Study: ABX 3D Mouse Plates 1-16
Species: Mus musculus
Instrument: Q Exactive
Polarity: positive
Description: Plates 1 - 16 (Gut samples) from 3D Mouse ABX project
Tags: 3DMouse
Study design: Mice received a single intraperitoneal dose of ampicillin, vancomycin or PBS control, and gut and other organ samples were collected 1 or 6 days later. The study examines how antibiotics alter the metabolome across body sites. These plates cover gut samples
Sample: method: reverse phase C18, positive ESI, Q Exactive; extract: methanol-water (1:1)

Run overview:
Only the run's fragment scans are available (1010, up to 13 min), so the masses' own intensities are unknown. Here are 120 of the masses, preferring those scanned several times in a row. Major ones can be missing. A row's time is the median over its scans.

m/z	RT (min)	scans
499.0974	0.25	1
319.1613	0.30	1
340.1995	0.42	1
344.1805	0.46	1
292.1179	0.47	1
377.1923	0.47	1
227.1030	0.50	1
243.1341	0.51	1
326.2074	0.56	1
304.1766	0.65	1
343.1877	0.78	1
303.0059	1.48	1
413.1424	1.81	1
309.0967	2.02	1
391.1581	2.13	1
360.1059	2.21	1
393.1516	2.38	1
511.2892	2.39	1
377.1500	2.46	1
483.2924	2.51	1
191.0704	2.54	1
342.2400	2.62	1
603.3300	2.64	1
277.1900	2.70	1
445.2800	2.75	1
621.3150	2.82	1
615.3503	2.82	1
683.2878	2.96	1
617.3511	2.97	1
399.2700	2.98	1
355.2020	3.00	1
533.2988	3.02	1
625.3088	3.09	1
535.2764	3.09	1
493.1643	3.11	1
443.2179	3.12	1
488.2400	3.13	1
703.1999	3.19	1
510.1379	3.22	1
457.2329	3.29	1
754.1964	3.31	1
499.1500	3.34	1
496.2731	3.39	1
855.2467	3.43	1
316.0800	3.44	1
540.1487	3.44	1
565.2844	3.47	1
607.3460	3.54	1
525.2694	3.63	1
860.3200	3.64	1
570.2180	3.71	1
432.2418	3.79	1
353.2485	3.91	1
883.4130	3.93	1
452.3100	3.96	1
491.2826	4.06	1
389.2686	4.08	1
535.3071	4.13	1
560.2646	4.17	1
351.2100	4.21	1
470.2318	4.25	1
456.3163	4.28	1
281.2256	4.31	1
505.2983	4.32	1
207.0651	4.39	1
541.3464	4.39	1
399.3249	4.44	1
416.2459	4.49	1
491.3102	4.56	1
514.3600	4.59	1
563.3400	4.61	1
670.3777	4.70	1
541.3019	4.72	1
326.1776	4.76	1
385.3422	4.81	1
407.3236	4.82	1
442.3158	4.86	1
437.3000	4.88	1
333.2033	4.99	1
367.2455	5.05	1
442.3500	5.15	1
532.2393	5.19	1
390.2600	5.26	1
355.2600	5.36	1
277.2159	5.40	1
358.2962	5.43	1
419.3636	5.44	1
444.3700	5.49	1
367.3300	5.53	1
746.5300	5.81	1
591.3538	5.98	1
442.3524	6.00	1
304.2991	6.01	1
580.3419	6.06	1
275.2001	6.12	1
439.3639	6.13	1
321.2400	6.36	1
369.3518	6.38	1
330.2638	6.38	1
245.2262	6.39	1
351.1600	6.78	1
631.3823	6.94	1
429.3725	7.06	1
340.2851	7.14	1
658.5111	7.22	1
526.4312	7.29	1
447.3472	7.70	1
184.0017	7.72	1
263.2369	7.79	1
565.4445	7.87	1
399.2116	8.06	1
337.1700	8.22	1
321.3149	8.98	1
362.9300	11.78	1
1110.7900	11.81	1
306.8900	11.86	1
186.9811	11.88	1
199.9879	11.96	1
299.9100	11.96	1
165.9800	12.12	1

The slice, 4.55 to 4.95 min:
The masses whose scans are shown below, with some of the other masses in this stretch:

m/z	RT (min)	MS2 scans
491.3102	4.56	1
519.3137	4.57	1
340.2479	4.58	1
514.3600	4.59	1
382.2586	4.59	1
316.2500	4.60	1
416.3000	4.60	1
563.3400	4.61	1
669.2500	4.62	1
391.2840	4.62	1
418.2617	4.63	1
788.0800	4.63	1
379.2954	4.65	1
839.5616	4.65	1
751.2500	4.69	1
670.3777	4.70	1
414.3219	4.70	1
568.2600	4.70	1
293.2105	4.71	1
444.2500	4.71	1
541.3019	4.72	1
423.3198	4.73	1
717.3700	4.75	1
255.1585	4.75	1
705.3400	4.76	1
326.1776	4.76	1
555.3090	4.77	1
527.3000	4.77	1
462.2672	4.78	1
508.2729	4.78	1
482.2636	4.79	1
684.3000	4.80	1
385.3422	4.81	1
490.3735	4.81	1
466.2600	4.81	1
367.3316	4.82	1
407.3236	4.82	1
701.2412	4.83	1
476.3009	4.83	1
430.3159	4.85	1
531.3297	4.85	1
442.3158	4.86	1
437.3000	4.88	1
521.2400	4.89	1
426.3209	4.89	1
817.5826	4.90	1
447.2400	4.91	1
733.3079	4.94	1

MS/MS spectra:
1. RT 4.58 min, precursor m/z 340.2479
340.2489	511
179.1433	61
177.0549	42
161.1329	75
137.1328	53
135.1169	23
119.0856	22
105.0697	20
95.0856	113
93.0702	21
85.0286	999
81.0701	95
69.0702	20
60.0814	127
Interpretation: Fragments are those of a acylcarnitine. Mass fits CAR 12:2, C19H33NO4, as [M+H]+.
Peak assignments:
340.2489 C19H34NO4+ (precursor)
179.1433 C12H19O+ (loss of C7H15NO3)
177.0549 C10H9O3+
161.1329 C12H17+ (loss of C7H17NO4)
137.1328 C10H17+
95.0856 C7H11+
85.0286 C4H5O2+
81.0701 C6H9+
60.0814 C3H10N+

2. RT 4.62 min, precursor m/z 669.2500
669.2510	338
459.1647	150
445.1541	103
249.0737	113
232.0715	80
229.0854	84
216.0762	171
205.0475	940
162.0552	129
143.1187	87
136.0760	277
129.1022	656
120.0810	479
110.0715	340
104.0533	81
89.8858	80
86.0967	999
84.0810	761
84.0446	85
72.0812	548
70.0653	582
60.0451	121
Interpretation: By mass alone: 143.1187 C7H15N2O+, 136.0760 C8H10NO+, 129.1022 C6H13N2O+, 120.0810 C8H10N+, 110.0715 C5H8N3+, 86.0967 C5H12N+, 84.0810 C5H10N+, 84.0446 C4H6NO+, 72.0812 C4H10N+, 70.0653 C4H8N+, 60.0451 C2H6NO+. Possible markers: 136.0760 (tyrosine immonium), 120.0810 (phenylalanine immonium), 110.0715 (histidine immonium).

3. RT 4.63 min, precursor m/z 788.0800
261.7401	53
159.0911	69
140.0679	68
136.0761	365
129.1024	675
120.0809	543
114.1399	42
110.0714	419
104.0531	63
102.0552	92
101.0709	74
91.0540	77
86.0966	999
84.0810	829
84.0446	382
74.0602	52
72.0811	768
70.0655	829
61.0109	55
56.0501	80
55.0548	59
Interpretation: By mass alone: 136.0761 C8H10NO+, 129.1024 C6H13N2O+, 120.0809 C8H10N+, 110.0714 C5H8N3+, 102.0552 C4H8NO2+, 101.0709 C4H9N2O+, 91.0540 C7H7+, 86.0966 C5H12N+, 84.0810 C5H10N+, 84.0446 C4H6NO+, 74.0602 C3H8NO+, 72.0811 C4H10N+, 70.0655 C4H8N+, 56.0501 C3H6N+, 55.0548 C4H7+. Possible markers: 136.0761 (tyrosine immonium), 120.0809 (phenylalanine immonium), 110.0714 (histidine immonium).

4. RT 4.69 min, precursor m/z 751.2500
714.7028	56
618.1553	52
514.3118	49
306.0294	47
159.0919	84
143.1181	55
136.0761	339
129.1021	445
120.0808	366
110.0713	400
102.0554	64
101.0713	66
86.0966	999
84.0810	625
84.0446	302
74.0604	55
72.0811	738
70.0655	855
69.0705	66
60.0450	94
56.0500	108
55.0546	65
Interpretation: Formula candidates: C41H39N2O12+ 0.11. By mass alone: 159.0919 C10H11N2+, 143.1181 C7H15N2O+, 136.0761 C8H10NO+, 120.0808 C8H10N+, 110.0713 C5H8N3+, 102.0554 C4H8NO2+, 101.0713 C4H9N2O+, 86.0966 C5H12N+, 84.0810 C5H10N+, 84.0446 C4H6NO+, 74.0604 C3H8NO+, 72.0811 C4H10N+, 70.0655 C4H8N+, 69.0705 C5H9+, 60.0450 C2H6NO+, 56.0500 C3H6N+, 55.0546 C4H7+. Possible markers: 136.0761 (tyrosine immonium), 120.0808 (phenylalanine immonium), 110.0713 (histidine immonium).

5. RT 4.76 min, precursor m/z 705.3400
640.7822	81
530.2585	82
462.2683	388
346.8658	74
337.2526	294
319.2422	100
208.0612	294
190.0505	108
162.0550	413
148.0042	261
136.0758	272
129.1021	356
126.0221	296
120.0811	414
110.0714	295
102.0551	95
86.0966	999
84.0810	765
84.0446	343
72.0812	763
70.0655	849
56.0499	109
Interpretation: By mass alone: 136.0758 C8H10NO+, 120.0811 C8H10N+, 110.0714 C5H8N3+, 102.0551 C4H8NO2+, 86.0966 C5H12N+, 84.0810 C5H10N+, 84.0446 C4H6NO+, 72.0812 C4H10N+, 70.0655 C4H8N+, 56.0499 C3H6N+. Possible markers: 136.0758 (tyrosine immonium), 120.0811 (phenylalanine immonium), 110.0714 (histidine immonium).

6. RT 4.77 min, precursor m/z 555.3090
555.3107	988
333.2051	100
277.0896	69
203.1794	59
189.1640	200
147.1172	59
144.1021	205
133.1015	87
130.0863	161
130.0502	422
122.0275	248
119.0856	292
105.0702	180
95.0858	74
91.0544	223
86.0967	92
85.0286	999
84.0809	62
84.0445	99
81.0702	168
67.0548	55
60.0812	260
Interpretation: Formula candidates: C28H47N2O7S+ 0.33. By mass alone: 147.1172 C11H15+, 144.1021 C7H14NO2+, 133.1015 C10H13+, 130.0863 C6H12NO2+, 130.0502 C5H8NO3+, 119.0856 C9H11+, 105.0702 C8H9+, 95.0858 C7H11+, 91.0544 C7H7+, 86.0967 C5H12N+, 85.0286 C4H5O2+, 84.0809 C5H10N+, 84.0445 C4H6NO+, 81.0702 C6H9+, 67.0548 C5H7+, 60.0812 C3H10N+. Possible markers: 91.0544 (benzyl or tropylium), 85.0286 (the acylcarnitine marker).

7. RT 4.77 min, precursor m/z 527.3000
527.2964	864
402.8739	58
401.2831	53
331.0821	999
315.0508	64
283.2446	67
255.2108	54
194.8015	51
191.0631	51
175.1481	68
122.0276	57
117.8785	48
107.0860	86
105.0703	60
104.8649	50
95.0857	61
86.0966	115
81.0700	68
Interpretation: By mass alone: 107.0860 C8H11+, 105.0703 C8H9+, 95.0857 C7H11+, 86.0966 C5H12N+, 81.0700 C6H9+.

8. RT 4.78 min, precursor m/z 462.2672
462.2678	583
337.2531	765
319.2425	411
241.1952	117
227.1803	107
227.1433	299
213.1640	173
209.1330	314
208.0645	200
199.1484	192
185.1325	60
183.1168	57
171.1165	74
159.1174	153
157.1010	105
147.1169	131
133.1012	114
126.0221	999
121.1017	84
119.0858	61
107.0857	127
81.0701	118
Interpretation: Tentative composition C26H40NO4S+. Estimated probability 0.64.
Peak assignments:
462.2678 C26H40NO4S+ (precursor)
337.2531 C24H33O+ (loss of C2H7NO3S)
319.2425 C24H31+
241.1952 C18H25+
227.1803 C17H23+
227.1433 C16H19O+
213.1640 C16H21+
209.1330 C16H17+
208.0645 C7H14NO4S+
199.1484 C15H19+
185.1325 C14H17+
183.1168 C14H15+
171.1165 C13H15+
159.1174 C12H15+
157.1010 C12H13+
147.1169 C11H15+
133.1012 C10H13+
126.0221 C2H8NO3S+
121.1017 C9H13+
119.0858 C9H11+
107.0857 C8H11+
81.0701 C6H9+

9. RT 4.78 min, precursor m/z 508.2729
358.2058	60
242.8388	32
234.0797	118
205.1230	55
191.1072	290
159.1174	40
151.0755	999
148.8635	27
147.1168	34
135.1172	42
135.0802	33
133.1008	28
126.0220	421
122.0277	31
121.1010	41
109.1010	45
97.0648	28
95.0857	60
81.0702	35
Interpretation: Likely formula C27H41NO6S ([M+H]+, ion C27H42NO6S+). Estimated probability 0.78. Class: Prenol lipids. A better scan would help confirm this.
Peak assignments:
358.2058 C18H32NO4S+ (loss of C9H10O2)
234.0797 C9H16NO4S+
205.1230 C13H17O2+
191.1072 C12H15O2+
159.1174 C12H15+
151.0755 C9H11O2+
135.1172 C10H15+
126.0220 C2H8NO3S+
121.1010 C9H13+
109.1010 C8H13+
95.0857 C7H11+
Chance of each structure for C27H41NO6S [M+H]+:
0.17 CC(=CCCC1(C)CCc2cc(O)c(C)c(C)c2O1)CCC=C(C)CCC(=O)NCCS(=O)(=O)O (in silico)
0.83 not listed

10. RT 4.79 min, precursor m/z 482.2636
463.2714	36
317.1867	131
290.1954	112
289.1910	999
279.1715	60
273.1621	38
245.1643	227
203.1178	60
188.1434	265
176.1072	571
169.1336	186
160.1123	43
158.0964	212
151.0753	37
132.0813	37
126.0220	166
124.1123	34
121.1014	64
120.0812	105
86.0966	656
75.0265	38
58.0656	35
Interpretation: By mass alone: 169.1336 C9H17N2O+, 158.0964 C11H12N+, 121.1014 C9H13+, 120.0812 C8H10N+, 86.0966 C5H12N+. Possible markers: 86.0966 (leucine or isoleucine immonium).

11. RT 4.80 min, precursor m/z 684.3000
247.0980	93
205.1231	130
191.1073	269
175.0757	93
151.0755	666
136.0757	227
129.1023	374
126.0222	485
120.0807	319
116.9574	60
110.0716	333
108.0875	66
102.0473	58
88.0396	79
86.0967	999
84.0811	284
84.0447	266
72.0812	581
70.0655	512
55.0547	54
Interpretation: By mass alone: 136.0757 C8H10NO+, 129.1023 C6H13N2O+, 120.0807 C8H10N+, 110.0716 C5H8N3+, 88.0396 C3H6NO2+, 86.0967 C5H12N+, 84.0811 C5H10N+, 84.0447 C4H6NO+, 72.0812 C4H10N+, 70.0655 C4H8N+, 55.0547 C4H7+. Possible markers: 136.0757 (tyrosine immonium), 120.0807 (phenylalanine immonium), 110.0716 (histidine immonium).

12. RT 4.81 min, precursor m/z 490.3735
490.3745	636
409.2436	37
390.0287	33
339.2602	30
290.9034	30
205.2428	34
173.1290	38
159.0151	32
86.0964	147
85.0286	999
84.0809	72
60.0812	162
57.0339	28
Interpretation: Likely formula C26H51NO7 ([M+H]+, ion C26H52NO7+). Estimated probability 0.72.
Peak assignments:
490.3745 C26H52NO7+ (precursor)
86.0964 C5H12N+
85.0286 C4H5O2+
84.0809 C5H10N+
60.0812 C3H10N+
Chance of each structure for C26H51NO7 [M+H]+:
0.15 C[N+](C)(C)CC(CC(=O)[O-])OC(=O)CCCCCCCCCCCCCCCOCC(O)CO (in silico)
0.85 not listed

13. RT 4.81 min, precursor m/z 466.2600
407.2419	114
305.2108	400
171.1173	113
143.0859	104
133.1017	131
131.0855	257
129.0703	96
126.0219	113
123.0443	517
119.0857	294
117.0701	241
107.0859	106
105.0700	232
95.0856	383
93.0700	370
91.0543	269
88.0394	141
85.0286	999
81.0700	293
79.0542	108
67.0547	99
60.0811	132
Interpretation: Tentative composition C25H40NO5S+. This spectrum alone may not be enough to confirm it. Estimated probability 0.56.
Peak assignments:
305.2108 C19H29O3+ (loss of C6H11NO2S)
171.1173 C13H15+
143.0859 C11H11+
133.1017 C10H13+
131.0855 C10H11+
129.0703 C10H9+
126.0219 C2H8NO3S+
123.0443 C7H7O2+
119.0857 C9H11+
117.0701 C9H9+
107.0859 C8H11+
105.0700 C8H9+
95.0856 C7H11+
93.0700 C7H9+
91.0543 C7H7+
88.0394 C3H6NO2+
85.0286 C4H5O2+
81.0700 C6H9+
79.0542 C6H7+
67.0547 C5H7+
60.0811 C3H10N+

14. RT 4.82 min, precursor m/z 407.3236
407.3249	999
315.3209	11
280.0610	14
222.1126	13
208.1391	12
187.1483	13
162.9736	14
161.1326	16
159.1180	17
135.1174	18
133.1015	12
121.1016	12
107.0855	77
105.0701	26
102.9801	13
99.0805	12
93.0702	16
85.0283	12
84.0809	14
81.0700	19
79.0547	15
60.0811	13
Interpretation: By mass alone: 161.1326 C12H17+, 135.1174 C10H15+, 133.1015 C10H13+, 121.1016 C9H13+, 107.0855 C8H11+, 105.0701 C8H9+, 99.0805 C6H11O+, 93.0702 C7H9+, 85.0283 C4H5O2+, 84.0809 C5H10N+, 81.0700 C6H9+, 79.0547 C6H7+, 60.0811 C3H10N+. Possible markers: 85.0283 (the acylcarnitine marker), 84.0809 (lysine or pipecolate immonium).

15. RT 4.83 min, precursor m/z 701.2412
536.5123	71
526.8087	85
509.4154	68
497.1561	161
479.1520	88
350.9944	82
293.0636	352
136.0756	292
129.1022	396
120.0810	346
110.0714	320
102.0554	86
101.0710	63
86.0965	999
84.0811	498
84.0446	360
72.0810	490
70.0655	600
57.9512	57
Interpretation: By mass alone: 129.1022 C6H13N2O+, 120.0810 C8H10N+, 110.0714 C5H8N3+, 102.0554 C4H8NO2+, 101.0710 C4H9N2O+, 86.0965 C5H12N+, 84.0811 C5H10N+, 84.0446 C4H6NO+, 72.0810 C4H10N+, 70.0655 C4H8N+. Possible markers: 120.0810 (phenylalanine immonium), 110.0714 (histidine immonium), 86.0965 (leucine or isoleucine immonium).

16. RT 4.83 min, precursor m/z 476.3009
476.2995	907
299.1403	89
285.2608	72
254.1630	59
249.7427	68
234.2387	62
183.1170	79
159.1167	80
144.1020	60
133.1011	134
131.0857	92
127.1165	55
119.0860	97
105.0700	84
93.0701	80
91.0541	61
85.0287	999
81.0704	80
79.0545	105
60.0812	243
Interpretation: A weak lead: CAR 20:6;O2, C27H41NO6, [M+H]+. Estimated probability 0.67.
Peak assignments:
476.2995 C27H42NO6+ (precursor)
183.1170 C14H15+
159.1167 C12H15+
144.1020 C7H14NO2+
133.1011 C10H13+
131.0857 C10H11+
119.0860 C9H11+
105.0700 C8H9+
93.0701 C7H9+
91.0541 C7H7+
85.0287 C4H5O2+
81.0704 C6H9+
79.0545 C6H7+
60.0812 C3H10N+

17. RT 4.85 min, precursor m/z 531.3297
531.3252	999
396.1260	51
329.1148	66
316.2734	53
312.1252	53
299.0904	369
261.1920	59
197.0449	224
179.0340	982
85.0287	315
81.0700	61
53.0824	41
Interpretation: By mass alone: 85.0287 C4H5O2+, 81.0700 C6H9+.

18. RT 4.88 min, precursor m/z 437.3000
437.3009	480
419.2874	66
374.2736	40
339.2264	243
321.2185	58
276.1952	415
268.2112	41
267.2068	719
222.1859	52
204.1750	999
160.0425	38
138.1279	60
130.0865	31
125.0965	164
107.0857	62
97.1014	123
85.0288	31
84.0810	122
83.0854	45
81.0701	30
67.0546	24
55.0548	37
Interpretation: Tentative composition C24H41N2O5+. Estimated probability 0.64.
Peak assignments:
437.3009 C24H41N2O5+ (precursor)
321.2185 C18H29N2O3+ (loss of C6H12O2)
276.1952 C17H26NO2+ (loss of C7H15NO3)
267.2068 C15H27N2O2+ (loss of C9H14O3)
222.1859 C14H24NO+
204.1750 C14H22N+
138.1279 C9H16N+
125.0965 C8H13O+
107.0857 C8H11+
97.1014 C7H13+
84.0810 C5H10N+
83.0854 C6H11+

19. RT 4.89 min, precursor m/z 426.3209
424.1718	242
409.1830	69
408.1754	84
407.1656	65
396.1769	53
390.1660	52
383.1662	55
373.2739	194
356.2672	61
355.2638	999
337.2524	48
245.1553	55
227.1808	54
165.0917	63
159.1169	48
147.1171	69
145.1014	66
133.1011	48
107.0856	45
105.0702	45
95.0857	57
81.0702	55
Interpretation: [M+NH4]+ of C24H40O5; probably cholic acid, CC(CCC(=O)O)C1CCC2C3C(O)CC4CC(O)CCC4(C)C3CC(O)C12C or a near isomer. Estimated probability 0.84.
Peak assignments:
373.2739 C24H37O3+ (loss of 2 H2O + NH3)
355.2638 C24H35O2+
337.2524 C24H33O+
165.0917 C10H13O2+
159.1169 C12H15+
147.1171 C11H15+
145.1014 C11H13+
133.1011 C10H13+
107.0856 C8H11+
105.0702 C8H9+
95.0857 C7H11+
81.0702 C6H9+
Chance of each structure for C24H40O5 [M+NH4]+:
0.37 cholic acid, CC(CCC(=O)O)C1CCC2C3C(O)CC4CC(O)CCC4(C)C3CC(O)C12C
0.05 6a,12a-Dihydroxylithocholic acid, CC(CCC(=O)O)C1CCC2C3CC(O)C4CC(O)CCC4(C)C3CC(O)C12C
0.04 avicholic acid, CC(CCC(=O)O)C1C(O)CC2C3C(O)CC4CC(O)CCC4(C)C3CCC21C
0.54 not listed

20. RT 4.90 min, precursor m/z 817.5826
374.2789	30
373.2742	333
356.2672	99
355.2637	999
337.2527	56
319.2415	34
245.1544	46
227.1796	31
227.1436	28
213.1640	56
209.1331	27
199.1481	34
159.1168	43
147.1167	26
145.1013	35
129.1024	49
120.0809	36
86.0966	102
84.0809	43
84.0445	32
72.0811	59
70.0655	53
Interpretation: Comes out with scan 19, and the two masses fit one molecule, C24H40O5, as [M+NH4]+ there and [2M+H]+ here. Going by this scan only: By mass alone: 86.0966 C5H12N+, 72.0811 C4H10N+, 70.0655 C4H8N+.

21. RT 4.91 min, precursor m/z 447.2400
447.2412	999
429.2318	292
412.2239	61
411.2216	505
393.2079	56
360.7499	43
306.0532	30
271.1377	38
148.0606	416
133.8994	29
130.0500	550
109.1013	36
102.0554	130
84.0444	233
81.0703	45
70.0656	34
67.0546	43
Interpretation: Precursor loses 3 H2O to 393.2079. By mass alone: 130.0500 C5H8NO3+, 109.1013 C8H13+, 102.0554 C4H8NO2+, 84.0444 C4H6NO+, 81.0703 C6H9+, 70.0656 C4H8N+, 67.0546 C5H7+. Possible markers: 84.0444 (glutamate or glutamine fragment).

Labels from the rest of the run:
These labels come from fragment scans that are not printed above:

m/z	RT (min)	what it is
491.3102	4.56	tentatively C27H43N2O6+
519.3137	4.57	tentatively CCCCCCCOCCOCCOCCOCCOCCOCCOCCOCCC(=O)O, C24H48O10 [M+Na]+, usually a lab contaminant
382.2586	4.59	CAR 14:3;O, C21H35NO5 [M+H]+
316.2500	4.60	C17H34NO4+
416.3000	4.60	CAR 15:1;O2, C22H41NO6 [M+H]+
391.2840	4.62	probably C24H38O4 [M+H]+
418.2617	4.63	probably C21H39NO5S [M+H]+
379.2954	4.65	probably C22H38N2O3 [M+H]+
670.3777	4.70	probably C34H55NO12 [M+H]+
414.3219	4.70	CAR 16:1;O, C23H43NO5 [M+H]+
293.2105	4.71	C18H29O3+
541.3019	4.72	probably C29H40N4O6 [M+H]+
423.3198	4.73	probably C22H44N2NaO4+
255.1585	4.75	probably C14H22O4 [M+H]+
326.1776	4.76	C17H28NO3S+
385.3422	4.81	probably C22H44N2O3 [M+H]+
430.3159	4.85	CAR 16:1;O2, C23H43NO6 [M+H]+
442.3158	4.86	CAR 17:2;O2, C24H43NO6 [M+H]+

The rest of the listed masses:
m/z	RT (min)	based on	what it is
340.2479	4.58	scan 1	CAR 12:2, C19H33NO4 [M+H]+
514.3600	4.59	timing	probably [M+NH4]+ of the molecule that gives 519.3137 (tentatively CCCCCCCOCCOCCOCCOCCOCCOCCOCCOCCC(=O)O), usually a lab contaminant
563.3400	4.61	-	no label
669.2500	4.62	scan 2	no label
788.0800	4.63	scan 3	no label
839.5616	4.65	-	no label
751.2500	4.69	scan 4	no label
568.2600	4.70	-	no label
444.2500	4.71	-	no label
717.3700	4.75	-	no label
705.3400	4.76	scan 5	no label
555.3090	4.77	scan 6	no label
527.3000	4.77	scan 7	no label
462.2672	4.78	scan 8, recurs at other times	tentatively C26H40NO4S+ (perhaps background, or a peak's tail)
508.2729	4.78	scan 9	probably C27H41NO6S [M+H]+
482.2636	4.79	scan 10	no label
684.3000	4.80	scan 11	no label
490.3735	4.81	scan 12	probably C26H51NO7 [M+H]+
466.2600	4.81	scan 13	tentatively C25H40NO5S+
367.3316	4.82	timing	probably [M+H-H2O]+ of the molecule that gives 385.3422 (C22H44N2O3)
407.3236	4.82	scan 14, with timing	probably [M+Na]+ of the molecule that gives 385.3422 (C22H44N2O3)
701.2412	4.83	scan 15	no label
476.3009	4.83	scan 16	tentatively CAR 20:6;O2, C27H41NO6 [M+H]+
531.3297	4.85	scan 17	no label
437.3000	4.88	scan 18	tentatively C24H41N2O5+
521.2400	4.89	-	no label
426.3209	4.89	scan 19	likely cholic acid or an isomer, C24H40O5 [M+NH4]+
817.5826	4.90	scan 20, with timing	probably [2M+H]+ of the molecule that gives 426.3209 (likely cholic acid or an isomer)
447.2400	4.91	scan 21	no label
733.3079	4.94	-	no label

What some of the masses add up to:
- At 4.57 min, 2 masses probably come from one molecule, tentatively CCCCCCCOCCOCCOCCOCCOCCOCCOCCOCCC(=O)O (C24H48O10), usually a lab contaminant: 519.3137 [M+Na]+ and 514.3600 [M+NH4]+.
- At 4.81 min, 3 masses probably come from one molecule, C22H44N2O3: 385.3422 [M+H]+, 407.3236 [M+Na]+ and 367.3316 [M+H-H2O]+.
- At 4.89 min, 2 masses probably come from one molecule, likely cholic acid or an isomer (C24H40O5): 426.3209 [M+NH4]+ and 817.5826 [2M+H]+.